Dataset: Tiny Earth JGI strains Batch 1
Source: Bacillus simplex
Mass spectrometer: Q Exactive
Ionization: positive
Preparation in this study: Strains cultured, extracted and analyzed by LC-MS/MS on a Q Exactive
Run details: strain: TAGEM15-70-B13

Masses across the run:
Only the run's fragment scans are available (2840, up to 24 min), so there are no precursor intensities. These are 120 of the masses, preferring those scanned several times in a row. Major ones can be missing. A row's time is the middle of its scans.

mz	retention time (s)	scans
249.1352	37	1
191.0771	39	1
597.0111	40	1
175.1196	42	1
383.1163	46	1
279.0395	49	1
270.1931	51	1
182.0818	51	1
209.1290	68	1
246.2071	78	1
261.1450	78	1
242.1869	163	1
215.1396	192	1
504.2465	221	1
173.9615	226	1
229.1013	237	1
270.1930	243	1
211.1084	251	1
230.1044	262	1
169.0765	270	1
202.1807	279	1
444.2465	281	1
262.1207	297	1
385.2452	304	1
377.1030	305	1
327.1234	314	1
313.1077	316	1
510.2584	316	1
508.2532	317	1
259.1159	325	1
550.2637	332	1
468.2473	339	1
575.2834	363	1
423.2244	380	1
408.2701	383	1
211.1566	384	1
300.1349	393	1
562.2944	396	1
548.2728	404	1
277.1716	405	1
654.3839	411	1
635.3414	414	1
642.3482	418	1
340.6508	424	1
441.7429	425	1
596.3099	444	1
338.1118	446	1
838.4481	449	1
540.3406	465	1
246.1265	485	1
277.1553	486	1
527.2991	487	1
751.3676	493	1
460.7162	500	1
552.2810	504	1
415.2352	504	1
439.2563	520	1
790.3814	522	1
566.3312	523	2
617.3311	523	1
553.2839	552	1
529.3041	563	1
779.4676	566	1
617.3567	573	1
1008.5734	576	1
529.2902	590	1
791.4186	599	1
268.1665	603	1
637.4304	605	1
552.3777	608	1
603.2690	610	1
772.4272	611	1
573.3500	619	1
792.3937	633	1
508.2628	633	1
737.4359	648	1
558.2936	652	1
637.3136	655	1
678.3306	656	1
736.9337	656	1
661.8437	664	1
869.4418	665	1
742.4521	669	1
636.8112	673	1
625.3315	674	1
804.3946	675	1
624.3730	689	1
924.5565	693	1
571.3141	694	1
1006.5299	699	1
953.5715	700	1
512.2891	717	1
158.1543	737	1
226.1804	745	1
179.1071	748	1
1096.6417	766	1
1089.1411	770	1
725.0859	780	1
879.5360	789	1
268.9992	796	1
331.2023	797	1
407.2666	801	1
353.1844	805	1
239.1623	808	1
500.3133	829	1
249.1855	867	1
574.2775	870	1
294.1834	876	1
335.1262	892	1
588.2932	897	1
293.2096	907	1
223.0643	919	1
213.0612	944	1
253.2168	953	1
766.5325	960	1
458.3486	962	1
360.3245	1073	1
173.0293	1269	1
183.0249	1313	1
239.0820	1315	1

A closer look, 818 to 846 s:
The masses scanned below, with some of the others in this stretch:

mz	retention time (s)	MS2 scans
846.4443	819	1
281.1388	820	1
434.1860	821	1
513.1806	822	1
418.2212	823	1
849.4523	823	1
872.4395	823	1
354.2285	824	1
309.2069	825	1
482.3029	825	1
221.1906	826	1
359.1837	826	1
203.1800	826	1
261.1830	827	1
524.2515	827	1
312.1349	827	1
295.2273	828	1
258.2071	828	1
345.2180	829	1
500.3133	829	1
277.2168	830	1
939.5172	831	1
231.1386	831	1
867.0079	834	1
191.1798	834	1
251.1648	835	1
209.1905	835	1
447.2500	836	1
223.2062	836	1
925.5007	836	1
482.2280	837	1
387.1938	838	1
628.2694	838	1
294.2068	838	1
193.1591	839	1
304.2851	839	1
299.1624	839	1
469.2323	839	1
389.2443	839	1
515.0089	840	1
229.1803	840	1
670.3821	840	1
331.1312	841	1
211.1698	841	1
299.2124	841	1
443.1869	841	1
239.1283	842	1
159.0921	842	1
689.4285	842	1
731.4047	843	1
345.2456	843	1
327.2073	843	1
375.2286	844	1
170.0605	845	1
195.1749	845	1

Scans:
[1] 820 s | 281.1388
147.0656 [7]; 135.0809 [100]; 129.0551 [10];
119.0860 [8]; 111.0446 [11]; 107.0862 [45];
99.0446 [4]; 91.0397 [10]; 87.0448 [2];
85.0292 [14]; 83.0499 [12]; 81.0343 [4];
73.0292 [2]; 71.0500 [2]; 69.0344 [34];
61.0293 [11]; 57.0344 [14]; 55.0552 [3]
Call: Composition C15H21O5+; not identified further.
Ranked candidates for C15H22O6 [M+H-H2O]+:
Cc1ccc(C2OC(CO)C(O)C(C(O)CO)O2)cc1C 0.27
Cc1ccc(C2OCC(O)C(C(O)C(O)CO)O2)cc1C 0.09
Cc1ccc(C2OCC(O)C(C(O)C(O)CO)O2)c(C)c1 0.07
other 0.57
Fragment ions:
147.0656 = C6H11O4+
135.0809 = C9H11O+
129.0551 = C6H9O3+
119.0860 = C9H11+
111.0446 = C6H7O2+
107.0862 = C8H11+
91.0397 = C3H7O3+
85.0292 = C4H5O2+
83.0499 = C5H7O+
81.0343 = C5H5O+
69.0344 = C4H5O+
61.0293 = C2H5O2+
57.0344 = C3H5O+

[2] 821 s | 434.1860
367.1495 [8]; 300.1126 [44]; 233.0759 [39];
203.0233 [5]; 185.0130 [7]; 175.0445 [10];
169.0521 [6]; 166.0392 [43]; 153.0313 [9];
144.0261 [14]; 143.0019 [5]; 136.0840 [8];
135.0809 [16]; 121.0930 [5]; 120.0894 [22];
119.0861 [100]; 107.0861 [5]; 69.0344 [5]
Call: Fragments with one fitting formula: 135.0809 C9H11O+, 119.0861 C9H11+, 107.0861 C8H11+.

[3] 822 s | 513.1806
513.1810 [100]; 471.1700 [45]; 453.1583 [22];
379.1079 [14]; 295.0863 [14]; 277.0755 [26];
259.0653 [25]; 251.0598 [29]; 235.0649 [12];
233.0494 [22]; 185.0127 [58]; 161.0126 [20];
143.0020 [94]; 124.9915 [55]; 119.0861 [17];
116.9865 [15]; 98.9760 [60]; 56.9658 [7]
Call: Mass differences fit C2H2O to 471.1700. Fragments with one fitting formula: 119.0861 C9H11+.

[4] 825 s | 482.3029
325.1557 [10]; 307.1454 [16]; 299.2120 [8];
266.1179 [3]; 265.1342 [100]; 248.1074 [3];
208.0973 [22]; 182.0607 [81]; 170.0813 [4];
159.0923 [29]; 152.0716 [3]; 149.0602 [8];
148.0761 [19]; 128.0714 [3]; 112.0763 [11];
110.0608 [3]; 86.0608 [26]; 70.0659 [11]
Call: Tentative formulas, best first: C28H40N3O4+, score 0.48. Fragments with one fitting formula: 159.0923 C10H11N2+, 112.0763 C6H10NO+, 86.0608 C4H8NO+.

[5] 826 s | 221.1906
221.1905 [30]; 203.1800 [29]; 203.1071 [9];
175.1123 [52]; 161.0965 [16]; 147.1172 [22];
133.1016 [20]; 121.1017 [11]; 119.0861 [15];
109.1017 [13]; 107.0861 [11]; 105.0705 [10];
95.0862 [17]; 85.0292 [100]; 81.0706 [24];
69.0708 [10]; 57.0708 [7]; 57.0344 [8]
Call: C15H25O+; most likely C15H24O as [M+H]+. No structure assigned.
Fragment ions:
221.1905 = C15H25O+ precursor
203.1800 = C15H23+ (loss of H2O)
147.1172 = C11H15+ (loss of C4H10O)
133.1016 = C10H13+ (loss of C5H12O)
121.1017 = C9H13+
119.0861 = C9H11+
109.1017 = C8H13+
107.0861 = C8H11+
105.0705 = C8H9+
95.0862 = C7H11+
81.0706 = C6H9+
69.0708 = C5H9+
57.0708 = C4H9+
57.0344 = C3H5O+

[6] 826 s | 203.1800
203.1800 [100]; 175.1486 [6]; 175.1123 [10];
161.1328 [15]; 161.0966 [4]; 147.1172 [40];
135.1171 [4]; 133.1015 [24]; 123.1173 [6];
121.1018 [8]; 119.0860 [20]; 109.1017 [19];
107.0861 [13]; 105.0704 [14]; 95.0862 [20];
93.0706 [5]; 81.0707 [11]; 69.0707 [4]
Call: Elutes with scan 5, and together they fit one molecule, C15H24O, as [M+H]+ there and [M+H-H2O]+ here. The ion is then C15H23+.
Fragment ions:
203.1800 = C15H23+ precursor
175.1486 = C13H19+ (loss of C2H4)
161.1328 = C12H17+ (loss of C3H6)
147.1172 = C11H15+ (loss of C4H8)
135.1171 = C10H15+ (loss of C5H8)
133.1015 = C10H13+ (loss of C5H10)
123.1173 = C9H15+ (loss of C6H8)
121.1018 = C9H13+ (loss of C6H10)
119.0860 = C9H11+ (loss of C6H12)
109.1017 = C8H13+ (loss of C7H10)
107.0861 = C8H11+ (loss of C7H12)
105.0704 = C8H9+ (loss of C7H14)
95.0862 = C7H11+
93.0706 = C7H9+
81.0707 = C6H9+
69.0707 = C5H9+

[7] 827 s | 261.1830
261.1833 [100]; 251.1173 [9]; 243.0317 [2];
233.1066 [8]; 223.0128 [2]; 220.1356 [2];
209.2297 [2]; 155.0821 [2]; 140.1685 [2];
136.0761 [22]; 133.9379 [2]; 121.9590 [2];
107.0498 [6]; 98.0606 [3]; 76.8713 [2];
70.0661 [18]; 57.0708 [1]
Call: Fragments with one fitting formula: 98.0606 C5H8NO+.

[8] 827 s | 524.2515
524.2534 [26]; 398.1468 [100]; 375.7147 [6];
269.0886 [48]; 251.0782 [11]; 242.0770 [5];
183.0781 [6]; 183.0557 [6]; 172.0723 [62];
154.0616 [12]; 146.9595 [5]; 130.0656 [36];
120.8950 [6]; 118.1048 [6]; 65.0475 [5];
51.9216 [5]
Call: Fragments with one fitting formula: 172.0723 C6H10N3O3+, 154.0616 C6H8N3O2+, 130.0656 C9H8N+.

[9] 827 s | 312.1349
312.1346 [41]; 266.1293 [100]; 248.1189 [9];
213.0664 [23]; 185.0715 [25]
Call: C17H18N3O3+; most likely C17H17N3O3 as [M+H]+. No structure assigned.
Ranked candidates for C17H17N3O3 [M+H]+:
CC(C)C(NC(=O)c1cc2c(cn1)[nH]c1ccccc12)C(=O)O 0.31
CC(C)C(NC(=O)c1nccc2c1[nH]c1ccccc12)C(=O)O (in silico) 0.09
other 0.60
Fragment ions:
312.1346 = C17H18N3O3+ precursor
266.1293 = C16H16N3O+ (loss of CH2O2)
248.1189 = C16H14N3+ (loss of CH2O2 + H2O)
213.0664 = C12H9N2O2+ (loss of C5H9NO)
185.0715 = C11H9N2O+

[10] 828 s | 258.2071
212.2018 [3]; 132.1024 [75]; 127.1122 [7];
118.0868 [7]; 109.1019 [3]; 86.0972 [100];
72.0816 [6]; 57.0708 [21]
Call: Neutral formula C14H27NO3 ([M+H]+); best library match Leu-C8:0, SMILES CCCCCCCC(=O)NC(CC(C)C)C(=O)O. A positional isomer or stereoisomer could give the same spectrum.
Fragment ions:
212.2018 = C13H26NO+ (loss of CH2O2)
132.1024 = C6H14NO2+
127.1122 = C8H15O+
109.1019 = C8H13+
86.0972 = C5H12N+
57.0708 = C4H9+

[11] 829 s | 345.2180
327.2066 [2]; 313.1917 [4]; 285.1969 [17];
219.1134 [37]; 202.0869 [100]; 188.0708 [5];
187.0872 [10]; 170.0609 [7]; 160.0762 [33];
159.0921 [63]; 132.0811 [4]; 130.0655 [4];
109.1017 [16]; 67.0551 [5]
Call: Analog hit: Trp-C8:0 | CCCCCCCC(=O)NC(Cc1c[nH]c2ccccc12)C(=O)O | [M+H]+ | delta +14.0157 | +CH2. Likely C20H28N2O3, observed as [M+H]+. Likely change: one more CH2 (methylated form or homolog).
Fragment ions:
313.1917 = C19H25N2O2+ (loss of CH4O)
285.1969 = C18H25N2O+ (loss of C2H4O2)
219.1134 = C12H15N2O2+
202.0869 = C12H12NO2+
188.0708 = C11H10NO2+
187.0872 = C11H11N2O+
170.0609 = C11H8NO+
160.0762 = C10H10NO+
159.0921 = C10H11N2+
132.0811 = C9H10N+
130.0655 = C9H8N+
109.1017 = C8H13+

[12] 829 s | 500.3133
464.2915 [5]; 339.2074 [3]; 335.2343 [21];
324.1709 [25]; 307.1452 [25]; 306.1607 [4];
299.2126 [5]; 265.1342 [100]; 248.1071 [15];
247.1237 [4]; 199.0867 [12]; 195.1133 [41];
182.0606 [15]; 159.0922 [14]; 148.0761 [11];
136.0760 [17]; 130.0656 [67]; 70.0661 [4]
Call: Ion formula probably C28H42N3O5+. Class: Carboxylic acids and derivatives.
Fragment ions:
464.2915 = C28H38N3O3+ (loss of 2 H2O)
335.2343 = C19H31N2O3+
324.1709 = C19H22N3O2+
299.2126 = C19H27N2O+
265.1342 = C17H17N2O+
248.1071 = C17H14NO+
199.0867 = C12H11N2O+
195.1133 = C10H15N2O2+
182.0606 = C12H8NO+
159.0922 = C10H11N2+
148.0761 = C9H10NO+
136.0760 = C8H10NO+
130.0656 = C9H8N+
70.0661 = C4H8N+

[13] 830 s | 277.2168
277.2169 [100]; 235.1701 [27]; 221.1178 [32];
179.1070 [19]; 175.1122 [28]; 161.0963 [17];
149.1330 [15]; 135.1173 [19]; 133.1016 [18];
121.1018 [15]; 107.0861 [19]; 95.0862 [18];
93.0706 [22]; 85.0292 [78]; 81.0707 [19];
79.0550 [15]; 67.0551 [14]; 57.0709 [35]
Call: Composition C18H29O2+; not identified further.
Fragment ions:
277.2169 = C18H29O2+ precursor
235.1701 = C15H23O2+ (loss of C3H6)
179.1070 = C11H15O2+ (loss of C7H14)
175.1122 = C12H15O+
161.0963 = C11H13O+
149.1330 = C11H17+
135.1173 = C10H15+
133.1016 = C10H13+
121.1018 = C9H13+
107.0861 = C8H11+
95.0862 = C7H11+
93.0706 = C7H9+
85.0292 = C4H5O2+
81.0707 = C6H9+
79.0550 = C6H7+
67.0551 = C5H7+
57.0709 = C4H9+

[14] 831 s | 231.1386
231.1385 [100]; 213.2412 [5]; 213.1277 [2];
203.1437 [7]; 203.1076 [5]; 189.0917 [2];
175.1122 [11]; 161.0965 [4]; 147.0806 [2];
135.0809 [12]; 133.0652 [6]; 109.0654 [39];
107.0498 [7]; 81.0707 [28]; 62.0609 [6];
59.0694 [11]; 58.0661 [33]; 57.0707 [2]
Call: Composition C15H19O2+; not identified further.
Fragment ions:
231.1385 = C15H19O2+ precursor
213.1277 = C15H17O+ (loss of H2O)
203.1437 = C14H19O+ (loss of CO)
203.1076 = C13H15O2+ (loss of C2H4)
189.0917 = C12H13O2+ (loss of C3H6)
175.1122 = C12H15O+ (loss of C3H4O)
161.0965 = C11H13O+ (loss of C4H6O)
147.0806 = C10H11O+ (loss of C5H8O)
135.0809 = C9H11O+ (loss of C6H8O)
133.0652 = C9H9O+ (loss of C6H10O)
109.0654 = C7H9O+
107.0498 = C7H7O+
81.0707 = C6H9+
57.0707 = C4H9+

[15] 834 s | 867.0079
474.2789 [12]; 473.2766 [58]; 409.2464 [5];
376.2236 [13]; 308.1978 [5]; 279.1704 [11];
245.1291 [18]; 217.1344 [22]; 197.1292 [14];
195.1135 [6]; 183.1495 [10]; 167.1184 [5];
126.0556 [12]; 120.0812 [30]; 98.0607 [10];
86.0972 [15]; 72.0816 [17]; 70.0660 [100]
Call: Fragments with one fitting formula: 126.0556 C6H8NO2+, 120.0812 C8H10N+, 98.0607 C5H8NO+, 86.0972 C5H12N+.

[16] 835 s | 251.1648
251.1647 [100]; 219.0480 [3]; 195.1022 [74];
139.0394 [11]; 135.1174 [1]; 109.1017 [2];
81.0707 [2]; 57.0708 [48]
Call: Neutral formula C15H22O3 ([M+H]+); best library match 3,5-Di-Tert-Butyl-4-Hydroxybenzoic Acid, SMILES CC(C)(C)c1cc(C(=O)O)cc(C(C)(C)C)c1O.
Fragment ions:
251.1647 = C15H23O3+ precursor
195.1022 = C11H15O3+ from *c1cc(C(=O)O)cc(C(C)(C)C)c1O
139.0394 = C7H7O3+
57.0708 = C4H9+ from *C(C)(C)C

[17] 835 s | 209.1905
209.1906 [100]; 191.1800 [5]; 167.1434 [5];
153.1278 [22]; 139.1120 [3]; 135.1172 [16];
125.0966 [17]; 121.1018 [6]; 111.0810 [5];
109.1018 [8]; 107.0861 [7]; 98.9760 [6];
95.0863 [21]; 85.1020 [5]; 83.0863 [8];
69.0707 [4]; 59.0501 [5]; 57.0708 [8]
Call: Composition C14H25O+; not identified further.
Fragment ions:
209.1906 = C14H25O+ precursor
191.1800 = C14H23+ (loss of H2O)
167.1434 = C11H19O+ (loss of C3H6)
153.1278 = C10H17O+ (loss of C4H8)
139.1120 = C9H15O+ (loss of C5H10)
135.1172 = C10H15+ (loss of C4H10O)
125.0966 = C8H13O+ (loss of C6H12)
121.1018 = C9H13+ (loss of C5H12O)
111.0810 = C7H11O+ (loss of C7H14)
109.1018 = C8H13+
107.0861 = C8H11+
95.0863 = C7H11+
85.1020 = C6H13+
83.0863 = C6H11+
69.0707 = C5H9+
59.0501 = C3H7O+
57.0708 = C4H9+

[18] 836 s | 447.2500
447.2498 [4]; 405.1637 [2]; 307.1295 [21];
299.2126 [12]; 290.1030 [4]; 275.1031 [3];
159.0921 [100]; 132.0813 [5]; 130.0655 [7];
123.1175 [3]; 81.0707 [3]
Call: Ion formula probably C24H35N2O6+.
Fragment ions:
447.2498 = C24H35N2O6+ precursor
307.1295 = C15H19N2O5+
299.2126 = C19H27N2O+
290.1030 = C15H16NO5+
159.0921 = C10H11N2+
132.0813 = C9H10N+
130.0655 = C9H8N+

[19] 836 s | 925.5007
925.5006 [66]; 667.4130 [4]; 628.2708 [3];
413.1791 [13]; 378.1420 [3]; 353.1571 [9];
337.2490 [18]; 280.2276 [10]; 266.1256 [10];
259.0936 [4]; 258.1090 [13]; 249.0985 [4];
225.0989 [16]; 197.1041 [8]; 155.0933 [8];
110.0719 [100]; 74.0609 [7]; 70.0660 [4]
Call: Fragments with one fitting formula: 155.0933 C6H11N4O+, 110.0719 C5H8N3+.

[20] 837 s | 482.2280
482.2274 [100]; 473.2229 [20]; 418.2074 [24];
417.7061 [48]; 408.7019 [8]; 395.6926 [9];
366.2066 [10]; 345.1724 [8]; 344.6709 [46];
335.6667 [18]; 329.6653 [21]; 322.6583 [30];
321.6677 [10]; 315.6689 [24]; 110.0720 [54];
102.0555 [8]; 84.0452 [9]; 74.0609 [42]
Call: Fragments with one fitting formula: 110.0720 C5H8N3+, 102.0555 C4H8NO2+, 84.0452 C4H6NO+.

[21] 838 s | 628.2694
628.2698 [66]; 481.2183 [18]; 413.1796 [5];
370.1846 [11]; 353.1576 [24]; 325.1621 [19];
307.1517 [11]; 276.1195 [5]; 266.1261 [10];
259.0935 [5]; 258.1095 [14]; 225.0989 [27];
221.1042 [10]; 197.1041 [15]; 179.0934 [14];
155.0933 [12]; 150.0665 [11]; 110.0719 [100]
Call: C24H38N9O11+; most likely C24H37N9O11 as [M+H]+. No structure assigned.
Fragment ions:
628.2698 = C24H38N9O11+ precursor
413.1796 = C16H25N6O7+
276.1195 = C10H18N3O6+
266.1261 = C11H16N5O3+
259.0935 = C10H15N2O6+
258.1095 = C10H16N3O5+
225.0989 = C9H13N4O3+
221.1042 = C10H13N4O2+
197.1041 = C8H13N4O2+
179.0934 = C8H11N4O+
155.0933 = C6H11N4O+
150.0665 = C7H8N3O+
110.0719 = C5H8N3+

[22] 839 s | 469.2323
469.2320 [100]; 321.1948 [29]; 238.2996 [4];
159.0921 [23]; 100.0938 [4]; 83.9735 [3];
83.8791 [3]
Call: Ion formula probably C24H34N2NaO6+. This ion alone may not settle the call.
Fragment ions:
469.2320 = C24H34N2NaO6+ precursor
321.1948 = C19H26N2NaO+
159.0921 = C10H11N2+

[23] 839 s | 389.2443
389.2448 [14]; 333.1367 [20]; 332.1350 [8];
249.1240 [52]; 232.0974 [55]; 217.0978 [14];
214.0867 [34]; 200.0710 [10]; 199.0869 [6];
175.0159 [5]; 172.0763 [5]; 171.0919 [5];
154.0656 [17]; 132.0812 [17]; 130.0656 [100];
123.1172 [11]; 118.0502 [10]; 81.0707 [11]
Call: C22H33N2O4+; most likely C22H32N2O4 as [M+H]+. No structure assigned.
Fragment ions:
389.2448 = C22H33N2O4+ precursor
249.1240 = C13H17N2O3+
232.0974 = C13H14NO3+
217.0978 = C12H13N2O2+
214.0867 = C13H12NO2+
200.0710 = C12H10NO2+
199.0869 = C12H11N2O+
172.0763 = C11H10NO+
171.0919 = C11H11N2+
154.0656 = C11H8N+
132.0812 = C9H10N+
130.0656 = C9H8N+
123.1172 = C9H15+
118.0502 = C4H8NO3+
81.0707 = C6H9+

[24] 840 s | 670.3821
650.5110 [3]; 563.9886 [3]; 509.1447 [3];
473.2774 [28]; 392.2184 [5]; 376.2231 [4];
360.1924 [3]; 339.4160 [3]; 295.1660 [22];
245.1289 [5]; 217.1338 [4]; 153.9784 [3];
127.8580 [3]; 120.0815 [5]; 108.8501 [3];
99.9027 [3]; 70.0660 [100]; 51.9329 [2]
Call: C35H52N5O8+; most likely C35H51N5O8 as [M+H]+. No structure assigned.
Fragment ions:
473.2774 = C25H37N4O5+
392.2184 = C20H30N3O5+
295.1660 = C15H23N2O4+
245.1289 = C14H17N2O2+
120.0815 = C8H10N+
70.0660 = C4H8N+

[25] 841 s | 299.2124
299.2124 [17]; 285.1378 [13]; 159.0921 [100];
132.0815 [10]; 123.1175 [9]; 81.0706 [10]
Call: Precursor ion composition C19H27N2O+; no structure assigned.
Fragment ions:
299.2124 = C19H27N2O+ precursor
159.0921 = C10H11N2+
132.0815 = C9H10N+
123.1175 = C9H15+
81.0706 = C6H9+

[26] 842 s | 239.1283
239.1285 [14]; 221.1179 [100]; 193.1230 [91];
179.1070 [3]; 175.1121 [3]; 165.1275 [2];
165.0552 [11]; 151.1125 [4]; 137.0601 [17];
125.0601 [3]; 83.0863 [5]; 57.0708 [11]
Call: C13H19O4+; most likely C13H18O4 as [M+H]+. No structure assigned.
Fragment ions:
239.1285 = C13H19O4+ precursor
221.1179 = C13H17O3+ (loss of H2O)
193.1230 = C12H17O2+ (loss of CH2O2)
165.0552 = C9H9O3+ (loss of C4H10O)
151.1125 = C10H15O+ (loss of C3H4O3)
137.0601 = C8H9O2+
83.0863 = C6H11+
57.0708 = C4H9+

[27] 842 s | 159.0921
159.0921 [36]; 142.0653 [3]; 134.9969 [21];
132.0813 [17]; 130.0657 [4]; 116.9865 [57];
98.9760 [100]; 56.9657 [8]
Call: Ion formula probably C10H11N2+. Some main peaks are unassigned, so the spectrum may be mixed.

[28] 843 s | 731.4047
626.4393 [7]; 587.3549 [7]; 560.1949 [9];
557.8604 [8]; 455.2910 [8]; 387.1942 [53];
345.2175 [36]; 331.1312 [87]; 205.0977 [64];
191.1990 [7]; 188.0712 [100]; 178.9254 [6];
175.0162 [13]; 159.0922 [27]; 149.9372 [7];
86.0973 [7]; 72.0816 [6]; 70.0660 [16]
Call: Tentative formulas, best first: C44H56N2NaO6+, score 0.09. Fragments with one fitting formula: 159.0922 C10H11N2+, 86.0973 C5H12N+.

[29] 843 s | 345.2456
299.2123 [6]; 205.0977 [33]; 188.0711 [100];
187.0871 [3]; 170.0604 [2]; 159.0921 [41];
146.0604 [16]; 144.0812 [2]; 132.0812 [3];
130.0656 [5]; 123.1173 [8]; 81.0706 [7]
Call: Fragments with one fitting formula: 130.0656 C9H8N+, 123.1173 C9H15+, 81.0706 C6H9+.

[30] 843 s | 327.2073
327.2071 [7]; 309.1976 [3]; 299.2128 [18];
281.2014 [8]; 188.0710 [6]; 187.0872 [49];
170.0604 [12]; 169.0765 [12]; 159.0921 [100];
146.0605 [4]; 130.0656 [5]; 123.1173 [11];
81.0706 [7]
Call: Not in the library, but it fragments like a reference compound (CCCCCCCCC(=O)NC(Cc1c[nH]c2ccccc12)C(=O)O) offset by -18.0106 = -H2O. That gives C20H27N2O2+. The formula is firmer than the structure.
Fragment ions:
327.2071 = C20H27N2O2+ precursor
299.2128 = C19H27N2O+ (loss of CO)
281.2014 = C19H25N2+ (loss of CH2O2)
188.0710 = C11H10NO2+
187.0872 = C11H11N2O+
170.0604 = C11H8NO+
169.0765 = C11H9N2+
159.0921 = C10H11N2+
146.0605 = C9H8NO+
130.0656 = C9H8N+
123.1173 = C9H15+
81.0706 = C6H9+

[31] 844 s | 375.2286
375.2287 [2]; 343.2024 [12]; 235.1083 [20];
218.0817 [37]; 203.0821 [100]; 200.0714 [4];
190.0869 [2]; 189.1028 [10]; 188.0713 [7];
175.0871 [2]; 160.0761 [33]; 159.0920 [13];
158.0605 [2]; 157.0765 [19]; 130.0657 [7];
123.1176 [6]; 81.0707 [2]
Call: C21H31N2O4+; most likely C21H30N2O4 as [M+H]+. No structure assigned. Class: Carboxylic acids and derivatives.
Fragment ions:
375.2287 = C21H31N2O4+ precursor
343.2024 = C20H27N2O3+ (loss of CH4O)
235.1083 = C12H15N2O3+
218.0817 = C12H12NO3+
203.0821 = C11H11N2O2+
200.0714 = C12H10NO2+
189.1028 = C11H13N2O+
188.0713 = C11H10NO2+
160.0761 = C10H10NO+
159.0920 = C10H11N2+
157.0765 = C10H9N2+
130.0657 = C9H8N+
123.1176 = C9H15+

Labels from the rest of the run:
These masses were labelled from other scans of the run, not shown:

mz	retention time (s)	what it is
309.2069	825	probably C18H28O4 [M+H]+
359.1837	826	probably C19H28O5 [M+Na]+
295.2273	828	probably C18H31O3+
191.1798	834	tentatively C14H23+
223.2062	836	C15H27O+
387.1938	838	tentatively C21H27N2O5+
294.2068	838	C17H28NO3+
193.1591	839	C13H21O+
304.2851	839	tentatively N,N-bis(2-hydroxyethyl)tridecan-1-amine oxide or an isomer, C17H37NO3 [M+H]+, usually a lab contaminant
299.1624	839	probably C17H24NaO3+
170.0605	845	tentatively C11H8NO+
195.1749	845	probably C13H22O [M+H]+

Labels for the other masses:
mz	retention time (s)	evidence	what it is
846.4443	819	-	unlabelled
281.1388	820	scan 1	C15H21O5+
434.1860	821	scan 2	unlabelled
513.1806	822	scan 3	unlabelled
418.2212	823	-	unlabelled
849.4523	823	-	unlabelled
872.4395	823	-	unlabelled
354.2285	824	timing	probably [M+NH4]+ of the molecule that gives 359.1837 (C19H28O5)
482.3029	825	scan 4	unlabelled
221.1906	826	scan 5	probably C15H24O [M+H]+
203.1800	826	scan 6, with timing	probably [M+H-H2O]+ of the molecule that gives 221.1906 (C15H24O)
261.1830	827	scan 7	unlabelled
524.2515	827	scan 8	unlabelled
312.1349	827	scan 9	probably C17H17N3O3 [M+H]+
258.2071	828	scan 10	putatively Leu-C8:0 or an isomer, C14H27NO3 [M+H]+
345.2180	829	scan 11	probably C20H28N2O3 [M+H]+
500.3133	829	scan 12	tentatively C28H42N3O5+
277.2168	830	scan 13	C18H29O2+
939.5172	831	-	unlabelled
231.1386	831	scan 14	C15H19O2+
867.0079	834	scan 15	unlabelled
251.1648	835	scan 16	putatively 3,5-Di-Tert-Butyl-4-Hydroxybenzoic Acid, C15H22O3 [M+H]+, usually a lab contaminant
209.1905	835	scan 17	C14H25O+
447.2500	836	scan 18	tentatively C24H35N2O6+
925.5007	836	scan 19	unlabelled
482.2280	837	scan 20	unlabelled
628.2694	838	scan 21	probably C24H37N9O11 [M+H]+
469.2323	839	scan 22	tentatively C24H34N2NaO6+
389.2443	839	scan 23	probably C22H32N2O4 [M+H]+
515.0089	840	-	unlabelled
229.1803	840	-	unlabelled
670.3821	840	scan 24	probably C35H51N5O8 [M+H]+
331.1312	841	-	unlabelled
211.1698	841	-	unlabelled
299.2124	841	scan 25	C19H27N2O+
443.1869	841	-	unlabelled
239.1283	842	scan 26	probably C13H18O4 [M+H]+
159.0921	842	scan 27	tentatively C10H11N2+ (the spectrum may be mixed)
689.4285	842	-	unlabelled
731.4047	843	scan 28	unlabelled
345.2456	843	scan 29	unlabelled
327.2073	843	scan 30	C20H27N2O2+
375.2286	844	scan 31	probably C21H30N2O4 [M+H]+

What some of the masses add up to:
- At 826 s, 2 masses probably come from one molecule, C15H24O: 221.1906 [M+H]+ and 203.1800 [M+H-H2O]+.
- At 826 s, 2 masses probably come from one molecule, C19H28O5: 359.1837 [M+Na]+ and 354.2285 [M+NH4]+.